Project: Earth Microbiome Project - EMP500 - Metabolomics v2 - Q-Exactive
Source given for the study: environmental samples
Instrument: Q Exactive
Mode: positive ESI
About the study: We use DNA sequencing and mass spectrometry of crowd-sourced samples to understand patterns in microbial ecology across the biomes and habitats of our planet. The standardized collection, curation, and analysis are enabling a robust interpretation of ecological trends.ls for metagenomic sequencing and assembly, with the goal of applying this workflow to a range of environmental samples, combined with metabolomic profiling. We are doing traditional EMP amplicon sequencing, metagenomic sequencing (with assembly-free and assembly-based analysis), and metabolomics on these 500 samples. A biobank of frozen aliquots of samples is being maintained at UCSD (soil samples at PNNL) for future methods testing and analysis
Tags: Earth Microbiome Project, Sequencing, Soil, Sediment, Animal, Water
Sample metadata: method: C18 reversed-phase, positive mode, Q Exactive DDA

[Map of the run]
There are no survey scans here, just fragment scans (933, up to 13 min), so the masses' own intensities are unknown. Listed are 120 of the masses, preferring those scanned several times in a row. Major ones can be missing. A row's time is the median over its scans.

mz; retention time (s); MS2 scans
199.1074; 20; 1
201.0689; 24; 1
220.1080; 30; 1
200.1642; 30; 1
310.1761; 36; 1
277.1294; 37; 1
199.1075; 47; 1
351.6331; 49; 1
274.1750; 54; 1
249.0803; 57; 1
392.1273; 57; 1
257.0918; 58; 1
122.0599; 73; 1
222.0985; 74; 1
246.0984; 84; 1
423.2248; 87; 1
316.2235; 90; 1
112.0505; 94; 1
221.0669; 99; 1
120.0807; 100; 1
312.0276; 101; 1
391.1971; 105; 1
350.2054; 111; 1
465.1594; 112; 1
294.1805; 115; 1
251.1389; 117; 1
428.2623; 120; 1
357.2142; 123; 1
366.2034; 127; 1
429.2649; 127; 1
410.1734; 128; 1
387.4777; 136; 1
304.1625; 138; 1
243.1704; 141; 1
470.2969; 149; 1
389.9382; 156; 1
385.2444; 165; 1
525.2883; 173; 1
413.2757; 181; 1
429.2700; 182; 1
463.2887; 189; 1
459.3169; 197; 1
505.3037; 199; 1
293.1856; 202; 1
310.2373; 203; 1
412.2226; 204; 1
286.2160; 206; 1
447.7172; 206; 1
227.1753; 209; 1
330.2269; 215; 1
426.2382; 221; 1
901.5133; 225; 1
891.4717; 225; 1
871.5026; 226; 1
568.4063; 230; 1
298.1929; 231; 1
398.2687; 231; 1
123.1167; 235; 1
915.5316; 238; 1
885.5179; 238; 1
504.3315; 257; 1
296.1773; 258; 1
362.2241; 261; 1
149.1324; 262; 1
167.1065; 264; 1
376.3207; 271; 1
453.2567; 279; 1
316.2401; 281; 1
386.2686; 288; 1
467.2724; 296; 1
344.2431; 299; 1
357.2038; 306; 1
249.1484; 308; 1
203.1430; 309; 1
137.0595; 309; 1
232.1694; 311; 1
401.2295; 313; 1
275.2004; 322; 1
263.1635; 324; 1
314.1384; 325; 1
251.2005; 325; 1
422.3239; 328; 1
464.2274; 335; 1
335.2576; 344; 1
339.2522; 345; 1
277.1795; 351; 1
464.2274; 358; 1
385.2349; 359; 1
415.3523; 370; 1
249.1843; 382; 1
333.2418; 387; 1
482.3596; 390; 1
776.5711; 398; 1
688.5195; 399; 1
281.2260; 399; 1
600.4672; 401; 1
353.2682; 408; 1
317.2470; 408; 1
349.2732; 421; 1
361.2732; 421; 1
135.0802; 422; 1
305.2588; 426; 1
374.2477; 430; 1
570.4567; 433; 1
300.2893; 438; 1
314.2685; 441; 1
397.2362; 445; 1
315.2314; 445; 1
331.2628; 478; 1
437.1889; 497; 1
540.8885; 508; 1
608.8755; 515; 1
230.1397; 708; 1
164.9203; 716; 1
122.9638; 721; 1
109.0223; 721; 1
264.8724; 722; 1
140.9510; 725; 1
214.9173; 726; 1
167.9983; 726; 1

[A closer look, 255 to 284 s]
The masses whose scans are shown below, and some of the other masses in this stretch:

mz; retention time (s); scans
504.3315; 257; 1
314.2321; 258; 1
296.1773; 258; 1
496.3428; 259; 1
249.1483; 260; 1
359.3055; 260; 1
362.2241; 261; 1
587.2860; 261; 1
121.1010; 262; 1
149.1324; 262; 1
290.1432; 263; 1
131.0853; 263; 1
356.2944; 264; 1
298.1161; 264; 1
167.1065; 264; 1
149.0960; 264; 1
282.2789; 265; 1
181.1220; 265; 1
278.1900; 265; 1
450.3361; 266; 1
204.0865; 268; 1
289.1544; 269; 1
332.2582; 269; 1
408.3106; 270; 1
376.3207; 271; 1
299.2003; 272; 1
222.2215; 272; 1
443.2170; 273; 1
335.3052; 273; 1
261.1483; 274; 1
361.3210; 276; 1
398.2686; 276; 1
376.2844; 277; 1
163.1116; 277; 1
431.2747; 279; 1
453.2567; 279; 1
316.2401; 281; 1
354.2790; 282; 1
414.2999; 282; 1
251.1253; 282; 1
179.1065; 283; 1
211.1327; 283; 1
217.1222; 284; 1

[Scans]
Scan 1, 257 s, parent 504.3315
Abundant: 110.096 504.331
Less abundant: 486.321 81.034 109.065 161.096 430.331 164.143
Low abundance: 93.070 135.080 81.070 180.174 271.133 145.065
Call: The ion is C29H46NO6+. (p = 1.00).
Fragment ions: 81.034: C5H5O+ | 93.070: C7H9+ | 109.065: C7H9O+ | 110.096: C7H12N+ | 135.080: C9H11O+ | 161.096: C11H13O+ | 164.143: C11H18N+ | 430.331: C27H44NO3+ | 486.321: C29H44NO5+ | 504.331: C29H46NO6+ precursor

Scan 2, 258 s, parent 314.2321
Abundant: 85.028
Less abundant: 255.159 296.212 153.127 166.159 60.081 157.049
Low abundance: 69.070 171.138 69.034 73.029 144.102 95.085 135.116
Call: CAR 10:1, C17H31NO4, [M+H]+; acylcarnitine by its class-specific fragments.
Fragment ions: 60.081: C3H10N+ | 69.070: C5H9+ | 85.028: C4H5O2+ | 153.127: C10H17O+ | 157.049: C7H9O4+ | 166.159: C11H20N+ | 255.159: C14H23O4+

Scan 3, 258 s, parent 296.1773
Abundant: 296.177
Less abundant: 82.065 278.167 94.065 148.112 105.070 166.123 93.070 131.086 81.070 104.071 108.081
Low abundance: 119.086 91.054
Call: Ion formula probably C17H27ClNO+. (p = 0.89).
Fragment ions: 81.070: C6H9+ | 82.065: C5H8N+ | 91.054: C7H7+ | 93.070: C7H9+ | 94.065: C6H8N+ | 105.070: C8H9+ | 108.081: C7H10N+ | 119.086: C9H11+ | 131.086: C10H11+ | 148.112: C10H14N+ | 166.123: C10H16NO+ | 278.167: C17H25ClN+ | 296.177: C17H27ClNO+ precursor

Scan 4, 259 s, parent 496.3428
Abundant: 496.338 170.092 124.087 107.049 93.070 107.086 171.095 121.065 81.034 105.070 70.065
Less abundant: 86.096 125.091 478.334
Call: Low-mass fragments fit 170.092 C7H12N3O2+, 124.087 C6H10N3+, 121.065 C8H9O+, 107.086 C8H11+, 107.049 C7H7O+, 105.070 C8H9+, 93.070 C7H9+, 86.096 C5H12N+, 81.034 C5H5O+, 70.065 C4H8N+. Often a marker: 86.096 (leucine or isoleucine immonium), 70.065 (proline immonium); isomers are possible.

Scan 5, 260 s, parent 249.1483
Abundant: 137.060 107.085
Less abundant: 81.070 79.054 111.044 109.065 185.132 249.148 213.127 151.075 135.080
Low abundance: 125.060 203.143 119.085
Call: C15H21O3+; most likely C15H20O3 as [M+H]+. No structure assigned. (p = 0.79).
Fragment ions: 79.054: C6H7+ | 81.070: C6H9+ | 107.085: C8H11+ | 109.065: C7H9O+ | 111.044: C6H7O2+ | 119.085: C9H11+ | 125.060: C7H9O2+ | 135.080: C9H11O+ | 137.060: C8H9O2+ | 151.075: C9H11O2+ | 185.132: C14H17+ | 203.143: C14H19O+ | 213.127: C15H17O+ | 249.148: C15H21O3+ precursor

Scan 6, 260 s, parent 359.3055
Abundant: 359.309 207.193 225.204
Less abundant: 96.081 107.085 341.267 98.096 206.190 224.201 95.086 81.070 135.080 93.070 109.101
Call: Ion formula probably C23H39N2O+. (p = 0.53).
Fragment ions: 81.070: C6H9+ | 93.070: C7H9+ | 95.086: C7H11+ | 96.081: C6H10N+ | 98.096: C6H12N+ | 107.085: C8H11+ | 109.101: C8H13+ | 135.080: C9H11O+ | 206.190: C14H24N+ | 224.201: C14H26NO+ | 359.309: C23H39N2O+ precursor

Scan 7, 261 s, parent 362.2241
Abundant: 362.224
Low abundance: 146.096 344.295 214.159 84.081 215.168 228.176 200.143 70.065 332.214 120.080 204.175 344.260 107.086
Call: Mass differences fit CH2O to 332.214. Low-mass fragments fit 146.096 C10H12N+, 120.080 C8H10N+, 107.086 C8H11+, 84.081 C5H10N+, 70.065 C4H8N+. Often a marker: 120.080 (phenylalanine immonium), 84.081 (lysine or pipecolate immonium), 70.065 (proline immonium); isomers are possible.

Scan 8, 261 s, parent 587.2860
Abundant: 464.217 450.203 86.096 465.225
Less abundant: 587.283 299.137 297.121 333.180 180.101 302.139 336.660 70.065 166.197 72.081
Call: C33H39N4O6+; most likely C33H38N4O6 as [M+H]+. No structure assigned. (p = 0.93). Class: Tetrapyrroles and derivatives.
Fragment ions: 70.065: C4H8N+ | 72.081: C4H10N+ | 86.096: C5H12N+ | 180.101: C10H14NO2+ | 297.121: C14H19NO6+• | 299.137: C14H21NO6+• | 302.139: C17H20NO4+ | 333.180: C18H25N2O4+ | 464.217: C26H30N3O5+ | 587.283: C33H39N4O6+ precursor

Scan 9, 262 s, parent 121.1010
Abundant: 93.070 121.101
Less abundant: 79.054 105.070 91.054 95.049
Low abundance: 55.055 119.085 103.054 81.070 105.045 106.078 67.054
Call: The ion is C9H13+. (p = 1.00).
Fragment ions: 55.055: C4H7+ | 79.054: C6H7+ | 91.054: C7H7+ | 93.070: C7H9+ | 105.070: C8H9+ | 121.101: C9H13+ precursor

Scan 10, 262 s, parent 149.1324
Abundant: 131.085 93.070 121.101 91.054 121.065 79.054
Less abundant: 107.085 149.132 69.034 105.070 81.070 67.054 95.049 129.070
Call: The ion is C11H17+. (p = 1.00).
Fragment ions: 67.054: C5H7+ | 79.054: C6H7+ | 81.070: C6H9+ | 91.054: C7H7+ | 93.070: C7H9+ | 105.070: C8H9+ | 107.085: C8H11+ | 121.101: C9H13+ | 149.132: C11H17+ precursor

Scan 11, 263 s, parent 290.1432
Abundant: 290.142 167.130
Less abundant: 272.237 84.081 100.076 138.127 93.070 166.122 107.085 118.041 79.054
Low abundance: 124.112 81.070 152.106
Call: Low-mass fragments fit 166.122 C10H16NO+, 138.127 C9H16N+, 124.112 C8H14N+, 107.085 C8H11+, 100.076 C5H10NO+, 93.070 C7H9+, 84.081 C5H10N+, 81.070 C6H9+, 79.054 C6H7+. Often a marker: 84.081 (lysine or pipecolate immonium); isomers are possible.

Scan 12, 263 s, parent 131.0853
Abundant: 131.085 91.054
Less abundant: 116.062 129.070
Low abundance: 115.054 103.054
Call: The ion is C10H11+. (p = 1.00).
Fragment ions: 91.054: C7H7+ | 115.054: C9H7+ | 116.062: C9H8+• | 131.085: C10H11+ precursor

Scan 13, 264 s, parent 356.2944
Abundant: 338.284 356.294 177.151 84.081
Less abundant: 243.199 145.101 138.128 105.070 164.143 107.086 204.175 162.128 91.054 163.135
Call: The ion is C24H38NO+. (p = 1.00).
Fragment ions: 84.081: C5H10N+ | 91.054: C7H7+ | 105.070: C8H9+ | 107.086: C8H11+ | 138.128: C9H16N+ | 145.101: C11H13+ | 162.128: C11H16N+ | 164.143: C11H18N+ | 177.151: C12H19N+• | 204.175: C14H22N+ | 243.199: C17H25N+• | 338.284: C24H36N+ | 356.294: C24H38NO+ precursor
Possible structures for C24H37NO [M+H]+ (probability): CC12CCC(N3CCCCC3)=CC1=CCC1C2CCC2(C)C(O)CCC12, p=0.11 | CC12CCC(N3CCCC3)=CC1=CCC1C2CCC2(C)C1CCC2(C)O, p=0.09 | CC1C=C2CC(O)CCC2(C)C2CCC3(C)C(N4CCCC4)=CCC3C12, p=0.05 | other, p=0.75

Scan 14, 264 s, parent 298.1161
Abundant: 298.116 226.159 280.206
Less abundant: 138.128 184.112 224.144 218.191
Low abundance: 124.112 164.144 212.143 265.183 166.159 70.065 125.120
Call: Ion formula probably C15H25BrN+. A better scan would help confirm this.

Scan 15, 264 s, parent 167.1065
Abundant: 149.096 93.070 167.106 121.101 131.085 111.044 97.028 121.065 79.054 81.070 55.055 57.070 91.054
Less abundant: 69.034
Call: The ion is C10H15O2+. (p = 0.99).
Fragment ions: 55.055: C4H7+ | 57.070: C4H9+ | 69.034: C4H5O+ | 79.054: C6H7+ | 81.070: C6H9+ | 91.054: C7H7+ | 93.070: C7H9+ | 97.028: C5H5O2+ | 111.044: C6H7O2+ | 121.065: C8H9O+ | 121.101: C9H13+ | 131.085: C10H11+ | 149.096: C10H13O+ | 167.106: C10H15O2+ precursor

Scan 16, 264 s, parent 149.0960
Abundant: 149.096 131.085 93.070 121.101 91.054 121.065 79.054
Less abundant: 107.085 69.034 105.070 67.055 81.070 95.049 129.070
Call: The ion is C10H13O+. (p = 1.00).
Fragment ions: 67.055: C5H7+ | 69.034: C4H5O+ | 79.054: C6H7+ | 81.070: C6H9+ | 91.054: C7H7+ | 93.070: C7H9+ | 95.049: C6H7O+ | 105.070: C8H9+ | 107.085: C8H11+ | 121.065: C8H9O+ | 121.101: C9H13+ | 131.085: C10H11+ | 149.096: C10H13O+ precursor

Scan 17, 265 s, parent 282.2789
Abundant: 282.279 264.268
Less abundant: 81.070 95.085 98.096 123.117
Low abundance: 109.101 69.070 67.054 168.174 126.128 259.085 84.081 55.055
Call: C18H36NO+; most likely C18H35NO as [M+H]+. No structure assigned. (p = 0.94).
Fragment ions: 67.054: C5H7+ | 69.070: C5H9+ | 81.070: C6H9+ | 95.085: C7H11+ | 98.096: C6H12N+ | 109.101: C8H13+ | 123.117: C9H15+ | 264.268: C18H34N+ | 282.279: C18H36NO+ precursor

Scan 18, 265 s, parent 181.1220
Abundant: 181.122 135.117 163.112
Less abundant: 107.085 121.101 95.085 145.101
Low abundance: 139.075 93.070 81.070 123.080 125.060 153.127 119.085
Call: Dihydroactinidiolide, C11H16O2, [M+H]+, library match (level 2). SMILES CC1(C)CCCC2(C)OC(=O)C=C12 Stereochemistry is not determined. Class: Benzofurans.
Fragment ions: 81.070: C6H9+ | 93.070: C7H9+ | 95.085: C7H11+ | 107.085: C8H11+ | 119.085: C9H11+ | 121.101: C9H13+ | 123.080: C8H11O+ | 125.060: C7H9O2+ | 135.117: C10H15+ | 139.075: C8H11O2+ | 145.101: C11H13+ | 153.127: C10H17O+ | 163.112: C11H15O+ | 181.122: C11H17O2+ precursor

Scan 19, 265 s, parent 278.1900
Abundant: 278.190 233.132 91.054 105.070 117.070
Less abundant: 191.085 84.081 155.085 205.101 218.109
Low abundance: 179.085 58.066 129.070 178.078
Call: Level 2: Amitriptyline | C20H23N | [M+H]+ | CN(C)CCC=C1c2ccccc2CCc2ccccc21.
Fragment ions: 58.066: C3H8N+ dimethyliminium | 84.081: C5H10N+ | 91.054: C7H7+ benzyl/tropylium | 105.070: C8H9+ | 117.070: C9H9+ | 129.070: C10H9+ | 155.085: C12H11+ | 179.085: C14H11+ | 191.085: C15H11+ | 205.101: C16H13+ (piece *C=C1c2ccccc2CCc2ccccc21) | 218.109: C17H14+• | 233.132: C18H17+ | 278.190: C20H24N+ precursor

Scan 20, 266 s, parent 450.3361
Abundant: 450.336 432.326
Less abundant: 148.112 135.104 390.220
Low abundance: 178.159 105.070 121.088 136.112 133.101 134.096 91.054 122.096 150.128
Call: Ion formula probably C30H44NO2+. (p = 0.76).
Fragment ions: 91.054: C7H7+ | 105.070: C8H9+ | 121.088: C8H11N+• | 122.096: C8H12N+ | 133.101: C10H13+ | 134.096: C9H12N+ | 135.104: C9H13N+• | 136.112: C9H14N+ | 148.112: C10H14N+ | 150.128: C10H16N+ | 178.159: C12H20N+ | 432.326: C30H42NO+ | 450.336: C30H44NO2+ precursor

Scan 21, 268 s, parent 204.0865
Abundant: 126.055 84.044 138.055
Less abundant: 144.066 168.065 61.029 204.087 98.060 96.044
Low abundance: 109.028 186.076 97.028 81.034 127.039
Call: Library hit: N-acetylglucosamine; C8H15NO6; [M+H-H2O]+; CC(=O)NC1C(O)OC(CO)C(O)C1O.
Fragment ions: 61.029: C2H5O2+ | 81.034: C5H5O+ | 84.044: C4H6NO+ | 96.044: C5H6NO+ | 97.028: C5H5O2+ | 98.060: C5H8NO+ | 109.028: C6H5O2+ | 126.055: C6H8NO2+ | 127.039: C6H7O3+ | 138.055: C7H8NO2+ | 144.066: C6H10NO3+ | 168.065: C8H10NO3+ | 186.076: C8H12NO4+ | 204.087: C8H14NO5+ precursor

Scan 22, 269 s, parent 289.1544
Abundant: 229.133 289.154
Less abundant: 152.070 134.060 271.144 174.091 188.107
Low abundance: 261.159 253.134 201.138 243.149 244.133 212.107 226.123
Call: C16H21N2O3+; most likely C16H20N2O3 as [M+H]+. No structure assigned. (p = 0.85).
Fragment ions: 134.060: C8H8NO+ | 152.070: C8H10NO2+ | 174.091: C11H12NO+ | 188.107: C12H14NO+ | 201.138: C13H17N2+ | 229.133: C14H17N2O+ | 253.134: C16H17N2O+ | 261.159: C15H21N2O2+ | 271.144: C16H19N2O2+ | 289.154: C16H21N2O3+ precursor

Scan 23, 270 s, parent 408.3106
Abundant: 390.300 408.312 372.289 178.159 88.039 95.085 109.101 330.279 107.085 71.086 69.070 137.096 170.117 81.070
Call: C24H42NO4+; most likely C24H41NO4 as [M+H]+. No structure assigned. (p = 0.82).
Fragment ions: 69.070: C5H9+ | 71.086: C5H11+ | 81.070: C6H9+ | 88.039: C3H6NO2+ | 95.085: C7H11+ | 107.085: C8H11+ | 109.101: C8H13+ | 137.096: C9H13O+ | 170.117: C9H16NO2+ | 178.159: C12H20N+ | 330.279: C22H36NO+ | 372.289: C24H38NO2+ | 390.300: C24H40NO3+ | 408.312: C24H42NO4+ precursor
Possible structures for C24H41NO4 [M+H]+ (probability): COC(=O)C(N)CCC1C(C)=CCC2C1(C)CCC1C(C)(C)C(O)C(O)CC12C (in silico), p=0.19 | other, p=0.81

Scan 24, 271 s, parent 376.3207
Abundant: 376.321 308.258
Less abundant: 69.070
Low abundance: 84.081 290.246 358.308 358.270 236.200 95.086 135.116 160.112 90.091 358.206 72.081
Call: The ion is C24H42NO2+. (p = 0.99).
Fragment ions: 69.070: C5H9+ | 84.081: C5H10N+ | 308.258: C19H34NO2+ | 376.321: C24H42NO2+ precursor

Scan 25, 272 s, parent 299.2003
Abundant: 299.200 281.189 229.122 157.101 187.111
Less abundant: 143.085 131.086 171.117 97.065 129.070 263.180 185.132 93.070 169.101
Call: The ion is C20H27O2+. (p = 1.00).
Fragment ions: 93.070: C7H9+ | 97.065: C6H9O+ | 129.070: C10H9+ | 131.086: C10H11+ | 143.085: C11H11+ | 157.101: C12H13+ | 169.101: C13H13+ | 171.117: C13H15+ | 185.132: C14H17+ | 187.111: C13H15O+ | 229.122: C15H17O2+ | 263.180: C20H23+ | 281.189: C20H25O+ | 299.200: C20H27O2+ precursor

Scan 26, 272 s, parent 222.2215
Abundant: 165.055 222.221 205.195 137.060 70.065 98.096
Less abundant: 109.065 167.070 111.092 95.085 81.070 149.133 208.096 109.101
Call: Ion formula probably C15H28N+.

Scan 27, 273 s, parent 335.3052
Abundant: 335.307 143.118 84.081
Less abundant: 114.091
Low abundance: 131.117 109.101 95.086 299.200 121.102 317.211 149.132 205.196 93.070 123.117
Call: C21H39N2O+; most likely C21H38N2O as [M+H]+. No structure assigned. (p = 0.75).
Fragment ions: 84.081: C5H10N+ | 95.086: C7H11+ | 109.101: C8H13+ | 114.091: C6H12NO+ | 131.117: C6H15N2O+ | 143.118: C7H15N2O+ | 335.307: C21H39N2O+ precursor
Possible structures for C21H38N2O [M+H]+ (probability): CC(=O)NCCCCNCC=C(C)CCC=C(C)CCC=C(C)C (in silico), p=0.12 | other, p=0.88

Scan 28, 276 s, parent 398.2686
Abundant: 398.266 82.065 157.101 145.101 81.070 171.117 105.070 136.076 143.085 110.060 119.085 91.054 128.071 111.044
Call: Ion formula probably C25H36NO3+. (p = 0.82).
Fragment ions: 81.070: C6H9+ | 82.065: C5H8N+ | 91.054: C7H7+ | 105.070: C8H9+ | 110.060: C6H8NO+ | 111.044: C6H7O2+ | 119.085: C9H11+ | 128.071: C6H10NO2+ | 136.076: C8H10NO+ | 143.085: C11H11+ | 145.101: C11H13+ | 157.101: C12H13+ | 171.117: C13H15+ | 398.266: C25H36NO3+ precursor

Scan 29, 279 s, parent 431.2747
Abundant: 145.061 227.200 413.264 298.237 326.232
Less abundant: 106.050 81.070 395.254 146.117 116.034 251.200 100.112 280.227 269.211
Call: C21H39N2O7+; most likely C21H38N2O7 as [M+H]+. No structure assigned. (p = 0.98). Class: Carboxylic acids and derivatives.
Fragment ions: 81.070: C6H9+ | 100.112: C6H14N+ | 106.050: C3H8NO3+ | 116.034: C4H6NO3+ | 145.061: C5H9N2O3+ | 146.117: C7H16NO2+ | 227.200: C14H27O2+ | 251.200: C16H27O2+ | 269.211: C16H29O3+ | 280.227: C17H30NO2+ | 298.237: C17H32NO3+ | 326.232: C18H32NO4+ | 395.254: C21H35N2O5+ | 413.264: C21H37N2O6+

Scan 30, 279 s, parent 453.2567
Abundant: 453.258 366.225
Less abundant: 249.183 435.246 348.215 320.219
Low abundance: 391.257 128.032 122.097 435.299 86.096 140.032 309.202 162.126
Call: Elutes with scan 29, and together they fit one molecule, C21H38N2O7, as [M+H]+ there and [M+Na]+ here. So this ion is probably C21H38N2NaO7+.
Fragment ions: 86.096: C5H12N+ | 122.097: C8H12N+ | 128.032: C3H7NNaO3+ | 140.032: C4H7NNaO3+ | 249.183: C14H26NaO2+ | 320.219: C17H31NNaO3+ | 348.215: C18H31NNaO4+ | 366.225: C18H33NNaO5+ | 391.257: C20H36N2NaO4+ | 435.246: C21H36N2NaO6+ | 453.258: C21H38N2NaO7+ precursor

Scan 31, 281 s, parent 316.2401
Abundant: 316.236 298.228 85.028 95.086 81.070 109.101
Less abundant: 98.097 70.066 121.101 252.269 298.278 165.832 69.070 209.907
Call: Low-mass fragments fit 121.101 C9H13+, 109.101 C8H13+, 98.097 C6H12N+, 95.086 C7H11+, 85.028 C4H5O2+, 81.070 C6H9+, 70.066 C4H8N+, 69.070 C5H9+. Often a marker: 70.066 (proline immonium); isomers are possible.

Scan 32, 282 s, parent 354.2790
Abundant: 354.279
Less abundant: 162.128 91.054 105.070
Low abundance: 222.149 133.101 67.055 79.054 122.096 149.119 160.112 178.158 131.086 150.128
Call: The ion is C24H36NO+. (p = 0.99).
Fragment ions: 67.055: C5H7+ | 79.054: C6H7+ | 91.054: C7H7+ | 105.070: C8H9+ | 122.096: C8H12N+ | 131.086: C10H11+ | 133.101: C10H13+ | 149.119: C10H15N+• | 150.128: C10H16N+ | 160.112: C11H14N+ | 162.128: C11H16N+ | 178.158: C12H20N+ | 354.279: C24H36NO+ precursor

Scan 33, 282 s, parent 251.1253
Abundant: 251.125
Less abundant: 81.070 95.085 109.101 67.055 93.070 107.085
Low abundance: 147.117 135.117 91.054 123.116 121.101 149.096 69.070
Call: C12H20NaO4+; most likely C12H20O4 as [M+Na]+. No structure assigned. (p = 0.92). Class: Fatty Acyls.
Fragment ions: 67.055: C5H7+ | 69.070: C5H9+ | 81.070: C6H9+ | 91.054: C7H7+ | 93.070: C7H9+ | 95.085: C7H11+ | 107.085: C8H11+ | 109.101: C8H13+ | 121.101: C9H13+ | 123.116: C9H15+ | 135.117: C10H15+ | 147.117: C11H15+ | 149.096: C10H13O+ | 251.125: C12H20NaO4+ precursor

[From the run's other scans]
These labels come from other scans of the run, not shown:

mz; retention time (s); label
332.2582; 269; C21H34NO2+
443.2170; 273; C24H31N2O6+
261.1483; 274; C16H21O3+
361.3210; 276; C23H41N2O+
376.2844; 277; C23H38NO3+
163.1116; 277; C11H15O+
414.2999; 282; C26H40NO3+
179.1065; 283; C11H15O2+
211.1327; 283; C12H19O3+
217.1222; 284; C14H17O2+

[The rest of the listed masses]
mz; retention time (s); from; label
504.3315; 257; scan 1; C29H46NO6+
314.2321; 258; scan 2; CAR 10:1, C17H31NO4 [M+H]+
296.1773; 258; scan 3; tentatively C17H27ClNO+
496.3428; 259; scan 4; unlabelled
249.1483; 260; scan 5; probably C15H20O3 [M+H]+
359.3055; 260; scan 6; tentatively C23H39N2O+
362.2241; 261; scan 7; unlabelled
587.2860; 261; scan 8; probably C33H38N4O6 [M+H]+
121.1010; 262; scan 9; C9H13+
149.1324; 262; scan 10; C11H17+
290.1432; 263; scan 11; unlabelled
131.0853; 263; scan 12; C10H11+
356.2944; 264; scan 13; C24H38NO+
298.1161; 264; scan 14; tentatively C15H25BrN+
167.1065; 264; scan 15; C10H15O2+
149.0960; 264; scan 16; C10H13O+
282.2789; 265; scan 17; probably C18H35NO [M+H]+
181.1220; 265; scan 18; putatively Dihydroactinidiolide, C11H16O2 [M+H]+
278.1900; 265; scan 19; putatively Amitriptyline, C20H23N [M+H]+
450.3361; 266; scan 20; tentatively C30H44NO2+
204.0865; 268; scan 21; putatively N-acetylglucosamine, C8H15NO6 [M+H-H2O]+
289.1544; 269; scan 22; probably C16H20N2O3 [M+H]+
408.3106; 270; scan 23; probably C24H41NO4 [M+H]+
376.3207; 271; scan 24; C24H42NO2+
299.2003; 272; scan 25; C20H27O2+
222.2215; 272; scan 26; tentatively C15H28N+
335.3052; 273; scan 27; probably C21H38N2O [M+H]+
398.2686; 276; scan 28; tentatively C25H36NO3+
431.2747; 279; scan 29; probably C21H38N2O7 [M+H]+
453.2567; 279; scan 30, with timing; probably [M+Na]+ of the molecule that gives 431.2747 (C21H38N2O7)
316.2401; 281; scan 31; unlabelled
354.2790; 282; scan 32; C24H36NO+
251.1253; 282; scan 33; probably C12H20O4 [M+Na]+

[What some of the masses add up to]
- At 279 s, 2 masses probably come from one molecule, C21H38N2O7: 431.2747 [M+H]+ and 453.2567 [M+Na]+.